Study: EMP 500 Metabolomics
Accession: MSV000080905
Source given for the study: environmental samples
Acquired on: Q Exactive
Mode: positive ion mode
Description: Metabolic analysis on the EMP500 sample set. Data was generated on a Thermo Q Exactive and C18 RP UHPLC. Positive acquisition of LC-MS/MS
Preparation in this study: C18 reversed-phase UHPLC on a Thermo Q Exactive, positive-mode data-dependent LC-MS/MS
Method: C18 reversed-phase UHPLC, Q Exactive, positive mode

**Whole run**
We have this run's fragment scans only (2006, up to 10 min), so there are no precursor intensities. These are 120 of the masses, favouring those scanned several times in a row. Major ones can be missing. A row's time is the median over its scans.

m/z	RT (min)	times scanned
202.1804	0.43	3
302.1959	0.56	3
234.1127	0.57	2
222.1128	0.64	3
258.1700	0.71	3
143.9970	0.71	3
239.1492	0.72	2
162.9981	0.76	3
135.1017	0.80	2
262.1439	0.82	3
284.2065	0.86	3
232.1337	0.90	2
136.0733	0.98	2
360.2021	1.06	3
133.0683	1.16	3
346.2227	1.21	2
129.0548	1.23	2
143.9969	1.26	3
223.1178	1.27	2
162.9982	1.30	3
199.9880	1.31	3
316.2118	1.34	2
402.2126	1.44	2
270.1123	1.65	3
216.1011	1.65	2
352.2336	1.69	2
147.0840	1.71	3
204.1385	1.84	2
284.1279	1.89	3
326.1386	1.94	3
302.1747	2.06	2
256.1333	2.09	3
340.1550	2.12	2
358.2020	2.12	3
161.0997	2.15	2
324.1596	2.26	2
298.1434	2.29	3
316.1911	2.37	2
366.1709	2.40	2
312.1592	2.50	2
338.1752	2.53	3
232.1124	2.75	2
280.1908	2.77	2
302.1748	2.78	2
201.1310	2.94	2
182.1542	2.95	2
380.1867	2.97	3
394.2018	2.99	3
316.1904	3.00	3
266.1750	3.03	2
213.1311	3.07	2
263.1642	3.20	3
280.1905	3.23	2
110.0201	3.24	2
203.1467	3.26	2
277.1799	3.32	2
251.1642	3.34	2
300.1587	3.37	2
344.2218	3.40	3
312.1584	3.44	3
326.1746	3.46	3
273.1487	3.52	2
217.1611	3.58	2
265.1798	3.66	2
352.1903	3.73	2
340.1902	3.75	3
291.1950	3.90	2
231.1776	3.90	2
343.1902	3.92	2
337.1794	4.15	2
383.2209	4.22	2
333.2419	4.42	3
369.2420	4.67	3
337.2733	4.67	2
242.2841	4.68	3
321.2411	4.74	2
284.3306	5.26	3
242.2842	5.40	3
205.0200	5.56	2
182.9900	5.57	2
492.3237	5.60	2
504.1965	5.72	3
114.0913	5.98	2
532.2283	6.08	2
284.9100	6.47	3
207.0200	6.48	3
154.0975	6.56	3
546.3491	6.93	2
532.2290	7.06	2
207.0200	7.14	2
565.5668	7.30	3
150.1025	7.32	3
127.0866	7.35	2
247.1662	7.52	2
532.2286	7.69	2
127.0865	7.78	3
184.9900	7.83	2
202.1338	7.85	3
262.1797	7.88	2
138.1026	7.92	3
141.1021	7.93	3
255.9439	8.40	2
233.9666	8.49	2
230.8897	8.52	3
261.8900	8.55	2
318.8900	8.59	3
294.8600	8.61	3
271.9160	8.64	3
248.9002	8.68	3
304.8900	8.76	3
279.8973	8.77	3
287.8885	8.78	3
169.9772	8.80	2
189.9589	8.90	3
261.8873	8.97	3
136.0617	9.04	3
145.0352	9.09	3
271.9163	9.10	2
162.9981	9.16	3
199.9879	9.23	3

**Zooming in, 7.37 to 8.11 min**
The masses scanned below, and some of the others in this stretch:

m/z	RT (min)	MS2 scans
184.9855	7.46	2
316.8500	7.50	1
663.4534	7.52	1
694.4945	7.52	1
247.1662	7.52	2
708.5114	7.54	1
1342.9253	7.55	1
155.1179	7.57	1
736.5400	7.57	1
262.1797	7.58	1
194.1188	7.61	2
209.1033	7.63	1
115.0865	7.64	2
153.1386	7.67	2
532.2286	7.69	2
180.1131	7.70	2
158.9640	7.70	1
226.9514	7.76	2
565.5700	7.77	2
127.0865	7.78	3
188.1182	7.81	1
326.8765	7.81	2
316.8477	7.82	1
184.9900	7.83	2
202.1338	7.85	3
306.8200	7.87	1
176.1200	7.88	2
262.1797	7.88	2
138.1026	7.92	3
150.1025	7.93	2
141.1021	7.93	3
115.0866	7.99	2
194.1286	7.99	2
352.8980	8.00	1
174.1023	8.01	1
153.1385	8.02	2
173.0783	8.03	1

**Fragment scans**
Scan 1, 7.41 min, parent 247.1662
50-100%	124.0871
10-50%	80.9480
Ion formula C12H19N6+; adduct and structure open.
Annotated peaks: 124.0871 C6H10N3+

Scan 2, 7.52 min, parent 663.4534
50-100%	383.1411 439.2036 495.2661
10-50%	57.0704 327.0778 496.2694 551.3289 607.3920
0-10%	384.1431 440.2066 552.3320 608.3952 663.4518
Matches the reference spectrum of Tris(2,4-di-tert-butylphenyl)phosphate. Formula C42H63O4P, ion [M+H]+, structure CC(C)(C)c1ccc(OP(=O)(Oc2ccc(C(C)(C)C)cc2C(C)(C)C)Oc2ccc(C(C)(C)C)cc2C(C)(C)C)c(C(C)(C)C)c1.
Annotated peaks: 327.0778 C18H16O4P+; 383.1411 C22H24O4P+; 439.2036 C26H32O4P+; 495.2661 C30H40O4P+; 551.3289 C34H48O4P+; 607.3920 C38H56O4P+ (C4H8 lost); 663.4518 C42H64O4P+ (precursor)

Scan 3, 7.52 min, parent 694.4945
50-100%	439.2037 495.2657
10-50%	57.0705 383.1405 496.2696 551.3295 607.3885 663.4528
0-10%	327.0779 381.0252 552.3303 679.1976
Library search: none. Formula: undetermined. Mass differences fit CH5N to 663.4528. Fragments with one fitting formula: 57.0705 C4H9+.

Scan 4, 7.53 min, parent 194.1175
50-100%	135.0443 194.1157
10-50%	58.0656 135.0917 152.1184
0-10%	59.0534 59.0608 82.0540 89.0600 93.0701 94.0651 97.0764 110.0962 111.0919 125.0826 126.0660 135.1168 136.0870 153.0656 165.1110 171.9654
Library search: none. Formula candidates: C11H16NO2+, score 0.26. Mass differences fit C3H9N to 135.0443. Fragments with one fitting formula: 135.1168 C10H15+, 135.0917 C8H11N2+, 126.0660 C5H8N3O+, 110.0962 C7H12N+, 94.0651 C6H8N+, 93.0701 C7H9+, 89.0600 C4H9O2+, 59.0608 C2H7N2+, 58.0656 C3H8N+.

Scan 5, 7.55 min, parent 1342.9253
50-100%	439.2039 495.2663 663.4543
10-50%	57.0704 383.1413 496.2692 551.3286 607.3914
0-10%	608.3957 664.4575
Elutes with scan 2, and together they fit one molecule, C42H63O4P, as [M+H]+ there and [2M+NH4]+ here. [2M+NH4]+ of C42H63O4P, probably Tris(2,4-di-tert-butylphenyl)phosphate, CC(C)(C)c1ccc(OP(=O)(Oc2ccc(C(C)(C)C)cc2C(C)(C)C)Oc2ccc(C(C)(C)C)cc2C(C)(C)C)c(C(C)(C)C)c1. This ion alone may not settle the call.
Annotated peaks: 57.0704 C4H9+

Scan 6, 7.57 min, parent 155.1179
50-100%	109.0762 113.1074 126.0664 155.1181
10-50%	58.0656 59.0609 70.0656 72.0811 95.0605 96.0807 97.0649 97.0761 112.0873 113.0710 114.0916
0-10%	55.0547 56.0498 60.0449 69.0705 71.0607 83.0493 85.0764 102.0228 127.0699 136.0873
Tentative composition C8H15N2O+.
Annotated peaks: 55.0547 C4H7+; 56.0498 C3H6N+ (C5H9NO lost); 58.0656 C3H8N+ (C5H7NO lost); 59.0609 C2H7N2+ (C6H8O lost); 60.0449 C2H6NO+ (C6H9N lost); 69.0705 C5H9+ (C3H6N2O lost); 70.0656 C4H8N+ (C4H7NO lost); 71.0607 C3H7N2+ (C5H8O lost); 72.0811 C4H10N+ (C4H5NO lost); 83.0493 C5H7O+ (C3H8N2 lost); 85.0764 C4H9N2+ (C4H6O lost); 95.0605 C5H7N2+ (C3H8O lost); 96.0807 C6H10N+ (C2H5NO lost); 97.0649 C6H9O+ (C2H6N2 lost); 97.0761 C5H9N2+ (C3H6O lost); 109.0762 C6H9N2+ (C2H6O lost); 113.0710 C5H9N2O+ (C3H6 lost); 113.1074 C6H13N2+ (C2H2O lost); 114.0916 C6H12NO+ (C2H3N lost); 155.1181 C8H15N2O+ (precursor)

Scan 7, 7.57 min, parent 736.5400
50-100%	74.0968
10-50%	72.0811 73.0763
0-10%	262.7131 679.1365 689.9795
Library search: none. Formula: undetermined. Fragments with one fitting formula: 74.0968 C4H12N+, 73.0763 C3H9N2+, 72.0811 C4H10N+.

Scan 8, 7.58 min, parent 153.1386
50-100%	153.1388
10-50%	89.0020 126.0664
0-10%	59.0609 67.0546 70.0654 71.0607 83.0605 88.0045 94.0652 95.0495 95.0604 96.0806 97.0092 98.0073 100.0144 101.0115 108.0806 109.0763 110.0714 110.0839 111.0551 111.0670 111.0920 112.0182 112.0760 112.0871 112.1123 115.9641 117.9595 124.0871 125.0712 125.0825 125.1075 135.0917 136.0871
Tentative composition C9H17N2+.

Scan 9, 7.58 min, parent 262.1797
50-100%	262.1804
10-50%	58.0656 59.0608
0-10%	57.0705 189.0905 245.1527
Ion formula C16H24NO2+; adduct and structure open. A better scan would help confirm this.
Annotated peaks: 57.0705 C4H9+; 58.0656 C3H8N+; 189.0905 C12H13O2+ (C4H11N lost); 245.1527 C16H21O2+ (NH3 lost); 262.1804 C16H24NO2+ (precursor)

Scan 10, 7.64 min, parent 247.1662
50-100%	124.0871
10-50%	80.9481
Ion formula C12H19N6+; adduct and structure open.
Annotated peaks: 124.0871 C6H10N3+

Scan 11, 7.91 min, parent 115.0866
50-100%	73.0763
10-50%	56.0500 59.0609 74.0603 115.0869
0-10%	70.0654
Ion C5H11N2O+, likely [M+H]+ of C5H10N2O; structure open.
Annotated peaks: 56.0500 C3H6N+ (C2H5NO lost); 59.0609 C2H7N2+ (C3H4O lost); 70.0654 C4H8N+ (CH3NO lost); 73.0763 C3H9N2+ (C2H2O lost); 74.0603 C3H8NO+ (C2H3N lost); 115.0869 C5H11N2O+ (precursor)
Possible structures for C5H10N2O [M+H]+ (probability): 0.05 N-(1-aminopropylidene)acetamide, CCC(N)=NC(C)=O; 0.05 N-ethanimidoyl-N-methylacetamide, CC(=N)N(C)C(C)=O; 0.90 other

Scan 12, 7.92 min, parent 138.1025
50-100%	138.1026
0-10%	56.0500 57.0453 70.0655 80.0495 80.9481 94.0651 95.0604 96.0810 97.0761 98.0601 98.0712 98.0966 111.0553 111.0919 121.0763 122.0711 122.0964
Ion formula C7H12N3+; adduct and structure open.
Annotated peaks: 56.0500 C3H6N+ (C4H6N2 lost); 57.0453 C2H5N2+ (C5H7N lost); 70.0655 C4H8N+ (C3H4N2 lost); 80.0495 C5H6N+ (C2H6N2 lost); 94.0651 C6H8N+ (CH4N2 lost); 95.0604 C5H7N2+ (C2H5N lost); 96.0810 C6H10N+ (CH2N2 lost); 97.0761 C5H9N2+ (C2H3N lost); 98.0712 C4H8N3+ (C3H4 lost); 98.0966 C6H12N+ (CN2 lost); 111.0919 C6H11N2+ (HCN lost); 121.0763 C7H9N2+ (NH3 lost); 122.0711 C6H8N3+ (CH4 lost); 138.1026 C7H12N3+ (precursor)

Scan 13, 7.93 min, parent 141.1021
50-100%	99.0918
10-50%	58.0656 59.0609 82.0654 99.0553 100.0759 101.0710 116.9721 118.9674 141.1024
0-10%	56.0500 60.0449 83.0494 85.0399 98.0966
Ion C7H13N2O+, likely [M+H]+ of C7H12N2O; structure open.
Annotated peaks: 56.0500 C3H6N+ (C4H7NO lost); 58.0656 C3H8N+ (C4H5NO lost); 59.0609 C2H7N2+ (C5H6O lost); 60.0449 C2H6NO+ (C5H7N lost); 82.0654 C5H8N+ (C2H5NO lost); 83.0494 C5H7O+ (C2H6N2 lost); 85.0399 C3H5N2O+ (C4H8 lost); 98.0966 C6H12N+ (HNCO lost); 99.0553 C4H7N2O+ (C3H6 lost); 99.0918 C5H11N2+ (C2H2O lost); 100.0759 C5H10NO+ (C2H3N lost); 101.0710 C4H9N2O+ (C3H4 lost); 141.1024 C7H13N2O+ (precursor)

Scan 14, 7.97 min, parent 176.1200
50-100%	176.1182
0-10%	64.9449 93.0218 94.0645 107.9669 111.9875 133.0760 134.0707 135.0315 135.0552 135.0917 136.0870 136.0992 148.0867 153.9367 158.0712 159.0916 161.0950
Ion formula C10H14N3+; adduct and structure open.
Annotated peaks: 94.0645 C6H8N+ (C4H6N2 lost); 133.0760 C8H9N2+ (C2H5N lost); 134.0707 C7H8N3+ (C3H6 lost); 135.0917 C8H11N2+ (C2H3N lost); 136.0870 C7H10N3+ (C3H4 lost); 136.0992 C8H12N2+•; 148.0867 C8H10N3+ (C2H4 lost); 159.0916 C10H11N2+ (NH3 lost); 161.0950 C9H11N3+•; 176.1182 C10H14N3+ (precursor)

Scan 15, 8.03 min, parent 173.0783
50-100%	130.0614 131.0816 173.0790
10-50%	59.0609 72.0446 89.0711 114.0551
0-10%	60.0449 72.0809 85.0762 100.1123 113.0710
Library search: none. Formula: undetermined. Fragments with one fitting formula: 131.0816 C5H11N2O2+, 114.0551 C5H8NO2+, 113.0710 C5H9N2O+.

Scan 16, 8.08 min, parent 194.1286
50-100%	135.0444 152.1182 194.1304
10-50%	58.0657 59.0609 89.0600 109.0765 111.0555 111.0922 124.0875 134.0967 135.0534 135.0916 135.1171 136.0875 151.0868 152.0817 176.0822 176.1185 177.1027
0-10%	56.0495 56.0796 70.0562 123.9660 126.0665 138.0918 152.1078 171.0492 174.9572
Ion C10H16N3O+, likely [M+H]+ of C10H15N3O; structure open. A better scan would help confirm this.
Annotated peaks: 56.0495 C3H6N+; 58.0657 C3H8N+; 59.0609 C2H7N2+; 109.0765 C6H9N2+ (C4H7NO lost); 111.0555 C5H7N2O+ (C5H9N lost); 111.0922 C6H11N2+ (C4H5NO lost); 124.0875 C6H10N3+ (C4H6O lost); 126.0665 C5H8N3O+ (C5H8 lost); 134.0967 C9H12N+ (CH4N2O lost); 135.0916 C8H11N2+ (C2H5NO lost); 136.0875 C7H10N3+ (C3H6O lost); 138.0918 C8H12NO+ (C2H4N2 lost); 151.0868 C8H11N2O+ (C2H5N lost); 152.0817 C7H10N3O+ (C3H6 lost); 152.1078 C9H14NO+ (CH2N2 lost); 152.1182 C8H14N3+ (C2H2O lost); 176.1185 C10H14N3+ (H2O lost); 177.1027 C10H13N2O+ (NH3 lost); 194.1304 C10H16N3O+ (precursor)

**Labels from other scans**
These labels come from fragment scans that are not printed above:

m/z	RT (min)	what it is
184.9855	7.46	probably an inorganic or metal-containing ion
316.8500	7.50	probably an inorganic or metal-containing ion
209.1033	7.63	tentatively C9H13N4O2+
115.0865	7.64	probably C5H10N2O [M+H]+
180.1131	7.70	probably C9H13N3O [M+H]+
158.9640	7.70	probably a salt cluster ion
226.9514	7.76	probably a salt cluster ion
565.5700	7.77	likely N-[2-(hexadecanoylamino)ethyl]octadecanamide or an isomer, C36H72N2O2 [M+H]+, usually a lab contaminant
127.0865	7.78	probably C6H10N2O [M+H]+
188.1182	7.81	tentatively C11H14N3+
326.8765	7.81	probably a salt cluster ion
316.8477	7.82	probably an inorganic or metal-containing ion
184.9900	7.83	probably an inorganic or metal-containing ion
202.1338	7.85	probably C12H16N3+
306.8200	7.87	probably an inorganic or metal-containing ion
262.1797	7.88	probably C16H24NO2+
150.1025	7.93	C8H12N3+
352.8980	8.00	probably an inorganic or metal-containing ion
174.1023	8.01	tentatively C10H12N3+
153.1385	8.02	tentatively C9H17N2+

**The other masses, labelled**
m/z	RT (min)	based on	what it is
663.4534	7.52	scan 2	putatively Tris(2,4-di-tert-butylphenyl)phosphate, C42H63O4P [M+H]+, usually a lab contaminant
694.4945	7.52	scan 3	unknown
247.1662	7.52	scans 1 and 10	C12H19N6+
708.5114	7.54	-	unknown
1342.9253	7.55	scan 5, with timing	probably [2M+NH4]+ of the molecule that gives 663.4534 (putatively Tris(2,4-di-tert-butylphenyl)phosphate), usually a lab contaminant
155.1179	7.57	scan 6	tentatively C8H15N2O+
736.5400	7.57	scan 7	unknown
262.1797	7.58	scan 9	probably C16H24NO2+
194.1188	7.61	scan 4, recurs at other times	unknown (perhaps background, or a peak's tail)
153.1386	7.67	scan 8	tentatively C9H17N2+
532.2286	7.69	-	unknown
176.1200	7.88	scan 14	C10H14N3+
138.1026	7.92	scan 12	C7H12N3+
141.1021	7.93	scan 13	probably C7H12N2O [M+H]+
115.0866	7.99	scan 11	probably C5H10N2O [M+H]+
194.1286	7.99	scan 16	probably C10H15N3O [M+H]+
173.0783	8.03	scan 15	unknown

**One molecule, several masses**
- At 7.52 min, 2 masses probably come from one molecule, putatively Tris(2,4-di-tert-butylphenyl)phosphate (C42H63O4P), usually a lab contaminant: 663.4534 [M+H]+ and 1342.9253 [2M+NH4]+.